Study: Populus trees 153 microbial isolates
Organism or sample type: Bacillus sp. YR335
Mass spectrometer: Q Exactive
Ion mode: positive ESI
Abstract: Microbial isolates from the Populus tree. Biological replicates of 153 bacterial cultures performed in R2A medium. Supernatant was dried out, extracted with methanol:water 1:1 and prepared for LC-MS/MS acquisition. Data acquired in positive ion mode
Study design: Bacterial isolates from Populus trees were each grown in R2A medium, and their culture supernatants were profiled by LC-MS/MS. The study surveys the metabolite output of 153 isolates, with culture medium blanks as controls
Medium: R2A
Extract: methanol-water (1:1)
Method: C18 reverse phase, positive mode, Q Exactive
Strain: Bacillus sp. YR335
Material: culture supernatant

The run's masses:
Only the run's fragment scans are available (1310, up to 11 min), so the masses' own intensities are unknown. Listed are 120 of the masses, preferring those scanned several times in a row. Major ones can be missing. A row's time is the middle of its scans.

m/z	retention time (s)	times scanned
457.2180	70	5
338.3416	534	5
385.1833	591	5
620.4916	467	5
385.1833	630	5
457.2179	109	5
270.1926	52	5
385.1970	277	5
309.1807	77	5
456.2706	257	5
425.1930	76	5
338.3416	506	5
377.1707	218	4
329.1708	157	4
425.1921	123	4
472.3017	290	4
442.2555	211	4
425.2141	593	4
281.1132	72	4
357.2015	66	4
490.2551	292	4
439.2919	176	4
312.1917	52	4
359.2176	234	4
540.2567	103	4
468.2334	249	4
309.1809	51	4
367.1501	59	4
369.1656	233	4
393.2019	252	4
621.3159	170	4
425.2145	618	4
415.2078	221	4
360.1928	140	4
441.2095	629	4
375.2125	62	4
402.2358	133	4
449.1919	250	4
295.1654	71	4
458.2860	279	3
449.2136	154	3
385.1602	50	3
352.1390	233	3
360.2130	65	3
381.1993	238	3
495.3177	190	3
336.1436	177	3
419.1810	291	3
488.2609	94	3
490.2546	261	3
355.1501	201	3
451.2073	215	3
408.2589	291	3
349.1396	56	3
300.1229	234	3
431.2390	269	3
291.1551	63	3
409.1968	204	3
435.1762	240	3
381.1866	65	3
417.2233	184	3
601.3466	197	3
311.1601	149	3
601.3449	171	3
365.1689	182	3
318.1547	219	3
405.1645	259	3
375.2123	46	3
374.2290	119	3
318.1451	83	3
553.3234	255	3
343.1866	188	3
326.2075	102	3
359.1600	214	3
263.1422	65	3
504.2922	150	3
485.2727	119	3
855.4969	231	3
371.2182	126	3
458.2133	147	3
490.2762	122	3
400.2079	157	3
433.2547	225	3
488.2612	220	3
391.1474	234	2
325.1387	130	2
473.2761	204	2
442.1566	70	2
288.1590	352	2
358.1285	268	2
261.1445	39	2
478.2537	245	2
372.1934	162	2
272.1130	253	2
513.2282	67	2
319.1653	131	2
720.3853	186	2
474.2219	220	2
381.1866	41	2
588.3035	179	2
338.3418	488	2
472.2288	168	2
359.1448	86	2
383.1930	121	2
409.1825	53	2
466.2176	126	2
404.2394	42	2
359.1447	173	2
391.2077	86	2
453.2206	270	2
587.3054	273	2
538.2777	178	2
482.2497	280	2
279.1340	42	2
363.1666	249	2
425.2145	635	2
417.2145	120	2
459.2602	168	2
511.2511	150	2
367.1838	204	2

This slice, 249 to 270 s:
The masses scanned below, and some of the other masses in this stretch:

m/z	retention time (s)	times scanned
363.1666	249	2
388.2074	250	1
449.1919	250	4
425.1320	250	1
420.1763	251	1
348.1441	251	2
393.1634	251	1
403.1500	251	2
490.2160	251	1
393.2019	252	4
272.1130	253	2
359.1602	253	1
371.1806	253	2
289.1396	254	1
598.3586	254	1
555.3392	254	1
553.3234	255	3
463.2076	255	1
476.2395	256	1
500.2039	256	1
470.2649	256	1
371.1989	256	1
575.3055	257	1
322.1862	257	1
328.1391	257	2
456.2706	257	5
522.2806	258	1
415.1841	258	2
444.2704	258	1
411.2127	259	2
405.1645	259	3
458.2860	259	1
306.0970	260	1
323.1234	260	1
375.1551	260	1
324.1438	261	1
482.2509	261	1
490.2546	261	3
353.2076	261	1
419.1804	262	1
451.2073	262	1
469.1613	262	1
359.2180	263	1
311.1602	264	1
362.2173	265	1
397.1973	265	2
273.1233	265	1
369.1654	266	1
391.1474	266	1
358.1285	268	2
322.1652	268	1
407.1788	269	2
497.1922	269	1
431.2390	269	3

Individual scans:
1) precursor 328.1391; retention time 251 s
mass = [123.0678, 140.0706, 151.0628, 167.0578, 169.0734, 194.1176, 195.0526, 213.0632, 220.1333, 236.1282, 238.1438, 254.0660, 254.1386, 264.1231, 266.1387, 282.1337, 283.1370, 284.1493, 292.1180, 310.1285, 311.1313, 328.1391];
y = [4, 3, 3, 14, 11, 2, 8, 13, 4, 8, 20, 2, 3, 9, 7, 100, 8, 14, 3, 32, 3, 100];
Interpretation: Ion C15H22NO7+, likely [M+H]+ of C15H21NO7; structure open. (p = 0.97).
Fragment ions:
328.1391 = C15H22NO7+ precursor
310.1285 = C15H20NO6+ (H2O lost)
284.1493 = C14H22NO5+ (CO2 lost)
282.1337 = C14H20NO5+ (CH2O2 lost)
266.1387 = C14H20NO4+ (CH2O3 lost)
264.1231 = C14H18NO4+ (CH2O2 + H2O lost)
238.1438 = C13H20NO3+ (C2H2O4 lost)
236.1282 = C13H18NO3+ (C2H4O4 lost)
220.1333 = C13H18NO2+
213.0632 = C9H11NO5+•
169.0734 = C8H11NO3+•
167.0578 = C8H9NO3+•

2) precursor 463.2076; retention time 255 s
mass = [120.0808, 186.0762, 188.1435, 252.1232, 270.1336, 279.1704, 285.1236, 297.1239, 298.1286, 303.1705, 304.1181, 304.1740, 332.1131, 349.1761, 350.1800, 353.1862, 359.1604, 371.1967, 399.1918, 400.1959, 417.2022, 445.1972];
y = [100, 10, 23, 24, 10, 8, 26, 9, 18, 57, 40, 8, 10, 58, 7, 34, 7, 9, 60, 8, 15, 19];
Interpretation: Ion C23H31N2O8+, likely [M+H]+ of C23H30N2O8; structure open. (p = 0.96).
Fragment ions:
445.1972 = C23H29N2O7+ (H2O lost)
417.2022 = C22H29N2O6+ (CH2O2 lost)
399.1918 = C22H27N2O5+ (CH2O2 + H2O lost)
371.1967 = C21H27N2O4+ (C2H4O4 lost)
359.1604 = C19H23N2O5+
353.1862 = C21H25N2O3+
349.1761 = C18H25N2O5+
332.1131 = C17H18NO6+
304.1181 = C16H18NO5+
303.1705 = C17H23N2O3+
298.1286 = C14H20NO6+
297.1239 = C17H17N2O3+
285.1236 = C16H17N2O3+
279.1704 = C15H23N2O3+
270.1336 = C13H20NO5+
252.1232 = C13H18NO4+
188.1435 = C13H18N+
186.0762 = C8H12NO4+

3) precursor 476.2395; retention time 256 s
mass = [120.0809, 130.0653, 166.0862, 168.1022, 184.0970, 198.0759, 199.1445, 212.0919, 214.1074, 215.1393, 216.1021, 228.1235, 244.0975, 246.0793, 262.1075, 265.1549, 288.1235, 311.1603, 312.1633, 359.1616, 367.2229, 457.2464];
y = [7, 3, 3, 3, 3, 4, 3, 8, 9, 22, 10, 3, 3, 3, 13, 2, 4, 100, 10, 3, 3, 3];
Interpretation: Tentative composition C24H34N3O7+. (p = 0.55).
Fragment ions:
311.1603 = C15H23N2O5+
262.1075 = C14H16NO4+
216.1021 = C13H14NO2+
215.1393 = C10H19N2O3+
214.1074 = C10H16NO4+
212.0919 = C10H14NO4+

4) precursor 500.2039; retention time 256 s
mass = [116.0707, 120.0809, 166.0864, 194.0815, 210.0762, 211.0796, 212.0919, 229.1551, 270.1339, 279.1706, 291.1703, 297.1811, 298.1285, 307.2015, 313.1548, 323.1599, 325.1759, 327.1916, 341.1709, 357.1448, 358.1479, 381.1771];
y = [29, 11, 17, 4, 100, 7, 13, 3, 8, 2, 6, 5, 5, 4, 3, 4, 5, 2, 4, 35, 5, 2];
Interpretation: Tentative composition C28H31NNaO6+. Another ion of the same compound would help confirm this. (p = 0.53).
Fragment ions:
298.1285 = C14H20NO6+
270.1339 = C13H20NO5+
212.0919 = C10H14NO4+
210.0762 = C10H12NO4+
166.0864 = C9H12NO2+
116.0707 = C5H10NO2+

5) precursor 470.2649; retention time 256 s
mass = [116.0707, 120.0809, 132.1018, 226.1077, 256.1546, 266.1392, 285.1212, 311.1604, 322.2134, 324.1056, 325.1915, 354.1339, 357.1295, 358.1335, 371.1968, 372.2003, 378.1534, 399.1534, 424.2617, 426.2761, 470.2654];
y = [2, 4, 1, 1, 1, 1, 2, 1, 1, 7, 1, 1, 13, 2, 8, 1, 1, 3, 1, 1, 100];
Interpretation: Low-mass fragments fit 116.0707 C5H10NO2+.

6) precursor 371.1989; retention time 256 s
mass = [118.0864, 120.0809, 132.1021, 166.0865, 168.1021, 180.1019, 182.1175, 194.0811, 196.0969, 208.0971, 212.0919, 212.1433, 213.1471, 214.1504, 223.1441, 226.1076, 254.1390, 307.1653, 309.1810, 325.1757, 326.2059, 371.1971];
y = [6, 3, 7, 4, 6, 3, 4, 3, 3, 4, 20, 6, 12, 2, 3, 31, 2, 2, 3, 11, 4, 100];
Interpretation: Low-mass fragments fit 132.1021 C6H14NO2+, 118.0864 C5H12NO2+.

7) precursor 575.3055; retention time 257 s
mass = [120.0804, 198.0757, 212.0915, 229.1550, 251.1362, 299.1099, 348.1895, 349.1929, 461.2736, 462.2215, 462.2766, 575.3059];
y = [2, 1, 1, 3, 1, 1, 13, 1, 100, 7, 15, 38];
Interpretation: Ion C27H44N4NaO8+, likely [M+Na]+ of C27H44N4O8; structure open. Another ion of the same compound would help confirm this. (p = 0.90).
Fragment ions:
575.3059 = C27H44N4NaO8+ precursor
462.2215 = C21H33N3NaO7+
461.2736 = C22H38N4NaO5+
348.1895 = C16H27N3NaO4+

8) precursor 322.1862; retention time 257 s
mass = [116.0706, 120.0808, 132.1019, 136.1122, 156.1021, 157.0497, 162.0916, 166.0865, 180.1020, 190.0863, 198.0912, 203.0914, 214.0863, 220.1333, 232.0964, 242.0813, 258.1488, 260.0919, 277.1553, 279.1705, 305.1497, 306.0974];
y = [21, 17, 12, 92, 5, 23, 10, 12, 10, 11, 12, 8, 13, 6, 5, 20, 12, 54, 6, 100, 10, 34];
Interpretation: The ion is C14H28NO7+. A better scan would help confirm this. Some main peaks are unassigned, so the spectrum may be mixed.

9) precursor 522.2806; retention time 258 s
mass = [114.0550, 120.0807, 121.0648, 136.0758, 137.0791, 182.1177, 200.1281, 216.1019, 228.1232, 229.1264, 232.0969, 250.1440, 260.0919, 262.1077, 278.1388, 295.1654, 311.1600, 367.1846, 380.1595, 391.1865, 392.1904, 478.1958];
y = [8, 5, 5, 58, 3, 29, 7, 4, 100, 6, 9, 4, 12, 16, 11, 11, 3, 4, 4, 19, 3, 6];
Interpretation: Ion C26H40N3O8+, likely [M+H]+ of C26H39N3O8; structure open. (p = 0.88).
Fragment ions:
391.1865 = C20H27N2O6+
295.1654 = C15H23N2O4+
278.1388 = C15H20NO4+
262.1077 = C14H16NO4+
260.0919 = C14H14NO4+
250.1440 = C14H20NO3+
232.0969 = C13H14NO3+
228.1232 = C11H18NO4+
200.1281 = C10H18NO3+
182.1177 = C10H16NO2+
136.0758 = C8H10NO+
121.0648 = C8H9O+
114.0550 = C5H8NO2+

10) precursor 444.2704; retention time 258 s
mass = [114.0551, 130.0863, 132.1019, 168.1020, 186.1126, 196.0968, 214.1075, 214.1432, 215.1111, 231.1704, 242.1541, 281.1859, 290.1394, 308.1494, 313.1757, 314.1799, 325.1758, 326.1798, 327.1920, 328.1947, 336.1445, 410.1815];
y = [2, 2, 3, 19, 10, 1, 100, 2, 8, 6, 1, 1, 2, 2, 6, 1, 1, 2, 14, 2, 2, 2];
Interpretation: Ion C21H38N3O7+, likely [M+H]+ of C21H37N3O7; structure open. (p = 0.90).
Fragment ions:
327.1920 = C16H27N2O5+
313.1757 = C15H25N2O5+
231.1704 = C11H23N2O3+
214.1075 = C10H16NO4+
186.1126 = C9H16NO3+
168.1020 = C9H14NO2+

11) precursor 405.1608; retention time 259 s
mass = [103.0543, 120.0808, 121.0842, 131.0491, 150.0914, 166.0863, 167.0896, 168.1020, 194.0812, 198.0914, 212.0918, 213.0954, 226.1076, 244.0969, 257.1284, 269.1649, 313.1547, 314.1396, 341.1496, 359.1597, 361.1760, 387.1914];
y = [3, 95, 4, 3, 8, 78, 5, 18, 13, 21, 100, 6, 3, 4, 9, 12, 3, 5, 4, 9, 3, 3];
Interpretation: Low-mass fragments fit 150.0914 C9H12NO+.

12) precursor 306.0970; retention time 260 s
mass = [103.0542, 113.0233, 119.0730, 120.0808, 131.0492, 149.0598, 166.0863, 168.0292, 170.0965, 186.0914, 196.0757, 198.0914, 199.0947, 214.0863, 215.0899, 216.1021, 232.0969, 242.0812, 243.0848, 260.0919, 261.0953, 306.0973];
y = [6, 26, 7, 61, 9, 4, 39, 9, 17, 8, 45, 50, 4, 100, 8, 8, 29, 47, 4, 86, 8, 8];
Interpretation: The ion is C15H16NO6+. (p = 1.00).
Fragment ions:
306.0973 = C15H16NO6+ precursor
260.0919 = C14H14NO4+ (CH2O2 lost)
242.0812 = C14H12NO3+ (CH2O2 + H2O lost)
232.0969 = C13H14NO3+ (C2H2O3 lost)
216.1021 = C13H14NO2+ (C2H2O4 lost)
214.0863 = C13H12NO2+ (C2H4O4 lost)
198.0914 = C13H12NO+
196.0757 = C13H10NO+
186.0914 = C12H12NO+
170.0965 = C12H12N+
168.0292 = C7H6NO4+
166.0863 = C9H12NO2+
131.0492 = C9H7O+
113.0233 = C5H5O3+
103.0542 = C8H7+

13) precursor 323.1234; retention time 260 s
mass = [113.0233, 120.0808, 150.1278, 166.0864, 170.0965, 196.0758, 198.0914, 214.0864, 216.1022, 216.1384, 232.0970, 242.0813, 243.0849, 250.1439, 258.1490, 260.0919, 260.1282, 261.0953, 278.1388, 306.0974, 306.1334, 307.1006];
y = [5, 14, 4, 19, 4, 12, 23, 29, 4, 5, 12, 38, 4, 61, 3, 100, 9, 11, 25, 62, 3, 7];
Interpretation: Ion C15H19N2O6+, likely [M+NH4]+ of C15H15NO6; structure open. (p = 0.95).
Fragment ions:
306.0974 = C15H16NO6+ (NH3 lost)
260.0919 = C14H14NO4+ (CH5NO2 lost)
242.0813 = C14H12NO3+
232.0970 = C13H14NO3+ (C2H5NO3 lost)
216.1384 = C14H18NO+
216.1022 = C13H14NO2+
214.0864 = C13H12NO2+
198.0914 = C13H12NO+
196.0758 = C13H10NO+
170.0965 = C12H12N+
166.0864 = C9H12NO2+
113.0233 = C5H5O3+

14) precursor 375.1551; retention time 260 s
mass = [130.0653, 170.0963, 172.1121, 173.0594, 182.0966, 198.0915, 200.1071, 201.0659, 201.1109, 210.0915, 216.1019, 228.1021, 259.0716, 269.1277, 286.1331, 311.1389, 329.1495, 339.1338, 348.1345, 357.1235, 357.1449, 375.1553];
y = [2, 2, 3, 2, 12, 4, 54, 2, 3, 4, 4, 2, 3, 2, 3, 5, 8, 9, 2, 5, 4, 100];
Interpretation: Ion C19H23N2O6+, likely [M+H]+ of C19H22N2O6; structure open. (p = 0.85).
Fragment ions:
375.1553 = C19H23N2O6+ precursor
357.1449 = C19H21N2O5+ (H2O lost)
339.1338 = C19H19N2O4+ (2 H2O lost)
329.1495 = C18H21N2O4+ (CH2O2 lost)
311.1389 = C18H19N2O3+ (CH2O2 + H2O lost)
259.0716 = C13H11N2O4+
216.1019 = C13H14NO2+
210.0915 = C14H12NO+
201.0659 = C11H9N2O2+
200.1071 = C13H14NO+
198.0915 = C13H12NO+
182.0966 = C13H12N+
172.1121 = C12H14N+

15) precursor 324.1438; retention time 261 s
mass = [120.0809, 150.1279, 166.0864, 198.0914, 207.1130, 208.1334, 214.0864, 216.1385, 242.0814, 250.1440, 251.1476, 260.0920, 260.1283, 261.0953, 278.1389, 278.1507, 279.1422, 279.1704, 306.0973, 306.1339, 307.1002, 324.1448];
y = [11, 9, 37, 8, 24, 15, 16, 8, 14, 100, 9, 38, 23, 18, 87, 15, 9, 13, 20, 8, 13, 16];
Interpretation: Ion C16H22NO6+, likely [M+H]+ of C16H21NO6; structure open. (p = 0.80).
Fragment ions:
324.1448 = C16H22NO6+ precursor
306.1339 = C16H20NO5+ (H2O lost)
278.1389 = C15H20NO4+ (CH2O2 lost)
260.1283 = C15H18NO3+ (CH2O2 + H2O lost)
260.0920 = C14H14NO4+
250.1440 = C14H20NO3+ (C2H2O3 lost)
242.0814 = C14H12NO3+
216.1385 = C14H18NO+
214.0864 = C13H12NO2+
208.1334 = C12H18NO2+
198.0914 = C13H12NO+
166.0864 = C9H12NO2+
150.1279 = C10H16N+

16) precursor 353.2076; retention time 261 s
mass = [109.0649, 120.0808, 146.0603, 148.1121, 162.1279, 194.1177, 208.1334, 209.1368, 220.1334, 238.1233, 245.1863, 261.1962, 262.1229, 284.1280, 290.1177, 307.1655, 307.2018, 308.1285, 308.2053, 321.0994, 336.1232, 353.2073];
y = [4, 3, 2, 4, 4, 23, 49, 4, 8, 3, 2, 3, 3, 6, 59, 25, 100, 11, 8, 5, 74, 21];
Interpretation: Ion C18H29N2O5+, likely [M+H]+ of C18H28N2O5; structure open. (p = 0.93). Class: Carboxylic acids and derivatives.
Fragment ions:
353.2073 = C18H29N2O5+ precursor
307.2018 = C17H27N2O3+ (CH2O2 lost)
307.1655 = C16H23N2O4+ (C2H6O lost)
220.1334 = C13H18NO2+
208.1334 = C12H18NO2+
194.1177 = C11H16NO2+

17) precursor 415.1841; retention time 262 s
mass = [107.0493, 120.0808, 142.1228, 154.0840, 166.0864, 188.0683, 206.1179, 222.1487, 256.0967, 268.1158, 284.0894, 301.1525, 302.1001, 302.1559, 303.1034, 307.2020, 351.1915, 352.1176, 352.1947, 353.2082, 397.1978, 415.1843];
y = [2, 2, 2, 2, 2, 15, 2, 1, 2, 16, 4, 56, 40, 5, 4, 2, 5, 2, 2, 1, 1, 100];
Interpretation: Ion C20H28N2NaO6+, likely [M+Na]+ of C20H28N2O6; structure open. (p = 0.98). Class: Carboxylic acids and derivatives.
Fragment ions:
415.1843 = C20H28N2NaO6+ precursor
351.1915 = C18H27N2O5+ (C2HNaO lost)
302.1001 = C14H17NNaO5+
301.1525 = C15H22N2NaO3+
284.0894 = C14H15NNaO4+
268.1158 = C11H19NNaO5+
188.0683 = C9H11NNaO2+
154.0840 = C6H13NNaO2+
Chance of each structure for C20H28N2O6 [M+Na]+:
9% CC(C)CC(NC(=O)C(Cc1ccccc1)NC(=O)CCCC(=O)O)C(=O)O (in silico)
5% CC(C)CC(NC(=O)CCCC(=O)O)C(=O)NC(Cc1ccccc1)C(=O)O (in silico)
86% something else

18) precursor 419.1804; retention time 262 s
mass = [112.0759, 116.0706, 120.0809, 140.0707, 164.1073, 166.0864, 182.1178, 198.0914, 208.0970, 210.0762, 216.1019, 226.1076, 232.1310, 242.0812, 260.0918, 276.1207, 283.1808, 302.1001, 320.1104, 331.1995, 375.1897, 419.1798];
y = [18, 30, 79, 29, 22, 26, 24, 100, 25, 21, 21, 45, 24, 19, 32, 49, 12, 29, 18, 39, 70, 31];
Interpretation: Ion C21H27N2O7+, likely [M+H]+ of C21H26N2O7; structure open. (p = 0.74).
Fragment ions:
419.1798 = C21H27N2O7+ precursor
283.1808 = C18H23N2O+
260.0918 = C14H14NO4+
242.0812 = C14H12NO3+
226.1076 = C11H16NO4+
216.1019 = C13H14NO2+
210.0762 = C10H12NO4+
208.0970 = C11H14NO3+
198.0914 = C13H12NO+
182.1178 = C10H16NO2+
166.0864 = C9H12NO2+
164.1073 = C10H14NO+
140.0707 = C7H10NO2+
116.0706 = C5H10NO2+
112.0759 = C6H10NO+

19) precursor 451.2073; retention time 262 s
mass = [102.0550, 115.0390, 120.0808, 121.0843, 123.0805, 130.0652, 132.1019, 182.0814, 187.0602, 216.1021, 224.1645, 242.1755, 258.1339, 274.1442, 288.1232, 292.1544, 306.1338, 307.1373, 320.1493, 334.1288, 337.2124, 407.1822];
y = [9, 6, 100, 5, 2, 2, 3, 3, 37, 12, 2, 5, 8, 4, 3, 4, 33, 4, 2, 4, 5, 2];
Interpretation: Ion C22H31N2O8+, likely [M+H]+ of C22H30N2O8; structure open. A better scan would help confirm this. (p = 0.80).
Fragment ions:
337.2124 = C18H29N2O4+
334.1288 = C17H20NO6+
306.1338 = C16H20NO5+
292.1544 = C16H22NO4+
274.1442 = C16H20NO3+
258.1339 = C12H20NO5+
242.1755 = C13H24NO3+
216.1021 = C13H14NO2+
187.0602 = C8H11O5+
115.0390 = C5H7O3+
102.0550 = C4H8NO2+

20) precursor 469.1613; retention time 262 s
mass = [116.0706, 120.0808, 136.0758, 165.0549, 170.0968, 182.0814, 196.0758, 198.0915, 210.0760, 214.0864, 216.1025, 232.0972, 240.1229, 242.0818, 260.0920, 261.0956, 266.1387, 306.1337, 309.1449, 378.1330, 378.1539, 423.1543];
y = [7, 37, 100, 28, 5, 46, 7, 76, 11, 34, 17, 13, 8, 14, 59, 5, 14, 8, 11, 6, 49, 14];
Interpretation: Tentative composition C24H25N2O8+. (p = 0.65).
Fragment ions:
423.1543 = C23H23N2O6+ (CH2O2 lost)
378.1330 = C22H20NO5+ (C2H5NO3 lost)
306.1337 = C16H20NO5+
266.1387 = C14H20NO4+
260.0920 = C14H14NO4+
242.0818 = C14H12NO3+
240.1229 = C12H18NO4+
232.0972 = C13H14NO3+
216.1025 = C13H14NO2+
214.0864 = C13H12NO2+
210.0760 = C10H12NO4+
198.0915 = C13H12NO+
196.0758 = C13H10NO+
182.0814 = C9H12NO3+
170.0968 = C12H12N+
165.0549 = C9H9O3+
136.0758 = C8H10NO+
116.0706 = C5H10NO2+

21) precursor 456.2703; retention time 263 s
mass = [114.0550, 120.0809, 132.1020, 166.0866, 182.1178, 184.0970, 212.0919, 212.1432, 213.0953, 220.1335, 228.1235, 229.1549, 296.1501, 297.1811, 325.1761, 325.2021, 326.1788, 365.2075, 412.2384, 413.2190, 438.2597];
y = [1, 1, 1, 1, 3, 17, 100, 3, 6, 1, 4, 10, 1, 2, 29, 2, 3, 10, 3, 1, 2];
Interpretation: Ion C22H38N3O7+, likely [M+H]+ of C22H37N3O7; structure open. (p = 0.92).
Fragment ions:
365.2075 = C19H29N2O5+ (C3H9NO2 lost)
325.1761 = C16H25N2O5+
229.1549 = C11H21N2O3+
212.0919 = C10H14NO4+
184.0970 = C9H14NO3+

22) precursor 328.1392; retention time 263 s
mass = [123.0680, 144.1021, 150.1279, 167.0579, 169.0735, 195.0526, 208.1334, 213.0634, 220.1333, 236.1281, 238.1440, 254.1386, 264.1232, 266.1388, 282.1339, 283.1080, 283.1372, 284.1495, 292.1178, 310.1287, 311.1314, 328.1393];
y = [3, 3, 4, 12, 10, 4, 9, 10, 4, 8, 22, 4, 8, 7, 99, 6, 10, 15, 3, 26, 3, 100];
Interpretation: Ion C15H22NO7+, likely [M+H]+ of C15H21NO7; structure open. (p = 0.96).
Fragment ions:
328.1393 = C15H22NO7+ precursor
310.1287 = C15H20NO6+ (H2O lost)
284.1495 = C14H22NO5+ (CO2 lost)
282.1339 = C14H20NO5+ (CH2O2 lost)
266.1388 = C14H20NO4+ (CH2O3 lost)
264.1232 = C14H18NO4+ (CH2O2 + H2O lost)
238.1440 = C13H20NO3+ (C2H2O4 lost)
236.1281 = C13H18NO3+ (C2H4O4 lost)
208.1334 = C12H18NO2+
167.0579 = C8H9NO3+•
150.1279 = C10H16N+

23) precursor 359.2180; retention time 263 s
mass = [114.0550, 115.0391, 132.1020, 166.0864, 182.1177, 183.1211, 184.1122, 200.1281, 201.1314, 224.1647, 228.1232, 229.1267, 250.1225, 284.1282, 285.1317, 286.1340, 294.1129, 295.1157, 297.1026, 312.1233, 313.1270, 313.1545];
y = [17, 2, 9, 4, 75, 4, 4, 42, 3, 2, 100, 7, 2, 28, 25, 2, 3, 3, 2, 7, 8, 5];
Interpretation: Ion C17H31N2O6+, likely [M+H]+ of C17H30N2O6; structure open. (p = 0.94).
Fragment ions:
228.1232 = C11H18NO4+
200.1281 = C10H18NO3+
184.1122 = C13H14N+
182.1177 = C10H16NO2+
166.0864 = C9H12NO2+
132.1020 = C6H14NO2+
114.0550 = C5H8NO2+

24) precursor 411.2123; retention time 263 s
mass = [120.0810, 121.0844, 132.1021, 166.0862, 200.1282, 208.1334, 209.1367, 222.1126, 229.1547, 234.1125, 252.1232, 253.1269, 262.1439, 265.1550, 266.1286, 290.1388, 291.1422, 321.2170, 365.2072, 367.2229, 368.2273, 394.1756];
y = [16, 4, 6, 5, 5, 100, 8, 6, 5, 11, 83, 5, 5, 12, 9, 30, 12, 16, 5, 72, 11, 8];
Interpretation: Ion C20H31N2O7+, likely [M+H]+ of C20H30N2O7; structure open. (p = 0.92).
Fragment ions:
367.2229 = C19H31N2O5+ (CO2 lost)
365.2072 = C19H29N2O5+ (CH2O2 lost)
321.2170 = C18H29N2O3+ (C2H2O4 lost)
290.1388 = C16H20NO4+
265.1550 = C14H21N2O3+
262.1439 = C15H20NO3+
252.1232 = C13H18NO4+
234.1125 = C13H16NO3+
229.1547 = C11H21N2O3+
222.1126 = C12H16NO3+
208.1334 = C12H18NO2+
200.1282 = C10H18NO3+
166.0862 = C9H12NO2+
132.1021 = C6H14NO2+

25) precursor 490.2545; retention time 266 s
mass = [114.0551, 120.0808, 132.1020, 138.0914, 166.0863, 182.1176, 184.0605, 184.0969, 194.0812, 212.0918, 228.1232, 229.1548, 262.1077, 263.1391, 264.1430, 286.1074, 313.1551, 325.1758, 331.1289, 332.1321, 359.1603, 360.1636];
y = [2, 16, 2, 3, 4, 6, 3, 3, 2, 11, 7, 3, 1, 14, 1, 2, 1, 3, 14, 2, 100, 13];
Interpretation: Ion C25H36N3O7+, likely [M+H]+ of C25H35N3O7; structure open. (p = 0.88).
Fragment ions:
359.1603 = C19H23N2O5+
331.1289 = C17H19N2O5+
263.1391 = C14H19N2O3+
228.1232 = C11H18NO4+
212.0918 = C10H14NO4+
182.1176 = C10H16NO2+
166.0863 = C9H12NO2+

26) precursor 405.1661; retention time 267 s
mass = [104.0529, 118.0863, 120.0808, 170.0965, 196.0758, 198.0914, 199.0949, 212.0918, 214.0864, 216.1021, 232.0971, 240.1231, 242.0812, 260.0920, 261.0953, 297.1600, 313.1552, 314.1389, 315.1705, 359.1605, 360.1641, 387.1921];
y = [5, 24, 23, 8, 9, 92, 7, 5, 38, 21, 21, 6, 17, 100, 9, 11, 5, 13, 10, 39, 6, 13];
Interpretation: Ion C20H25N2O7+, likely [M+H]+ of C20H24N2O7; structure open. (p = 0.97). Class: Carboxylic acids and derivatives.
Fragment ions:
359.1605 = C19H23N2O5+ (CH2O2 lost)
315.1705 = C18H23N2O3+ (C2H2O4 lost)
314.1389 = C18H20NO4+ (C2H5NO3 lost)
313.1552 = C18H21N2O3+ (C2H4O4 lost)
297.1600 = C18H21N2O2+
260.0920 = C14H14NO4+
242.0812 = C14H12NO3+
240.1231 = C12H18NO4+
232.0971 = C13H14NO3+
216.1021 = C13H14NO2+
214.0864 = C13H12NO2+
212.0918 = C10H14NO4+
198.0914 = C13H12NO+
196.0758 = C13H10NO+
170.0965 = C12H12N+
118.0863 = C5H12NO2+

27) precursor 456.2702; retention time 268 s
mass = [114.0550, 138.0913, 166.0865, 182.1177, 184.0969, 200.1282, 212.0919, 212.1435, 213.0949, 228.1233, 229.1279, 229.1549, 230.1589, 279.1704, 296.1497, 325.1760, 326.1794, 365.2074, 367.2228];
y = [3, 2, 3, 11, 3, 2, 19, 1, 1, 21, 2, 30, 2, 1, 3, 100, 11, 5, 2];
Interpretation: Ion C22H38N3O7+, likely [M+H]+ of C22H37N3O7; structure open. (p = 0.89).
Fragment ions:
365.2074 = C19H29N2O5+ (C3H9NO2 lost)
325.1760 = C16H25N2O5+
229.1549 = C11H21N2O3+
228.1233 = C11H18NO4+
212.0919 = C10H14NO4+
182.1177 = C10H16NO2+

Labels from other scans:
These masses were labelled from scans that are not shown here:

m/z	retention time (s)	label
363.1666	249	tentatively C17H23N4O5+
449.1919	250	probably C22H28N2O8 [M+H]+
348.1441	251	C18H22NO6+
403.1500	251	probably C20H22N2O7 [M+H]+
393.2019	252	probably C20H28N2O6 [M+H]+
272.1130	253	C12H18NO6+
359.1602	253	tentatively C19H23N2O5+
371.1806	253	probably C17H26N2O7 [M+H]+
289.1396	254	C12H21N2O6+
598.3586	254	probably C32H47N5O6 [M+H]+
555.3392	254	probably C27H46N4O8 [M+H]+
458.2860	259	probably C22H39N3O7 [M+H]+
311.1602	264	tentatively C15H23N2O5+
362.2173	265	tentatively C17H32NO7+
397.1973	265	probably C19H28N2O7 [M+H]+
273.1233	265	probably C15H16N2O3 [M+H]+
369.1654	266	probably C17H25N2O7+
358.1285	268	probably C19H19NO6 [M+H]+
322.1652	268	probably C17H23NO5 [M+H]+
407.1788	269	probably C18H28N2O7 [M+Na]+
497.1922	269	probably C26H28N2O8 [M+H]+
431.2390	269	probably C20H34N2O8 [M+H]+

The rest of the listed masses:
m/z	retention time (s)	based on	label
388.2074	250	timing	probably [M+NH4]+ of the molecule that gives 371.1806 (C17H26N2O7)
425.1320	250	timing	probably [M+Na]+ of the molecule that gives 403.1500 (C20H22N2O7)
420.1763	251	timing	probably [M+NH4]+ of the molecule that gives 403.1500 (C20H22N2O7)
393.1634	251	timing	probably [M+Na]+ of the molecule that gives 371.1806 (C17H26N2O7)
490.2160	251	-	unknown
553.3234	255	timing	probably [M+H]+ of the molecule that gives 575.3055 (C27H44N4O8)
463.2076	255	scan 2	probably C23H30N2O8 [M+H]+
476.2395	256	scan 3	tentatively C24H34N3O7+
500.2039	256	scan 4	tentatively C28H31NNaO6+
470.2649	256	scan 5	unknown
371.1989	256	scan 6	unknown
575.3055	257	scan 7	probably C27H44N4O8 [M+Na]+
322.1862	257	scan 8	probably C14H28NO7+ (the spectrum may be mixed)
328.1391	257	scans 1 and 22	probably C15H21NO7 [M+H]+
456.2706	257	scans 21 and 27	probably C22H37N3O7 [M+H]+
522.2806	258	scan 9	probably C26H39N3O8 [M+H]+
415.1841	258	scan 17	probably C20H28N2O6 [M+Na]+
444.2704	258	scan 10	probably C21H37N3O7 [M+H]+
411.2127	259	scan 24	probably C20H30N2O7 [M+H]+
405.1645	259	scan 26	probably C20H24N2O7 [M+H]+
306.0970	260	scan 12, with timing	probably [M+H]+ of the molecule that gives 323.1234 (C15H15NO6)
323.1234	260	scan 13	probably C15H15NO6 [M+NH4]+
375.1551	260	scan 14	probably C19H22N2O6 [M+H]+
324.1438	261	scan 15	probably C16H21NO6 [M+H]+
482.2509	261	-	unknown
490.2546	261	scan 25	probably C25H35N3O7 [M+H]+
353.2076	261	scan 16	probably C18H28N2O5 [M+H]+
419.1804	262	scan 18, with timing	probably C21H26N2O7 [M+H]+, though it may just be [M+Na]+ of the molecule that gives 397.1973 (C19H28N2O7)
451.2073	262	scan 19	probably C22H30N2O8 [M+H]+
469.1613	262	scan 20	tentatively C24H25N2O8+
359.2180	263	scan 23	probably C17H30N2O6 [M+H]+
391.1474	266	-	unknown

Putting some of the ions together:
- At 251 s, 3 masses probably come from one molecule, C20H22N2O7: 403.1500 [M+H]+, 425.1320 [M+Na]+ and 420.1763 [M+NH4]+.
- At 253 s, 3 masses probably come from one molecule, C17H26N2O7: 371.1806 [M+H]+, 393.1634 [M+Na]+ and 388.2074 [M+NH4]+.
- At 257 s, 2 masses probably come from one molecule, C27H44N4O8: 575.3055 [M+Na]+ and 553.3234 [M+H]+.
- At 260 s, 2 masses probably come from one molecule, C15H15NO6: 323.1234 [M+NH4]+ and 306.0970 [M+H]+.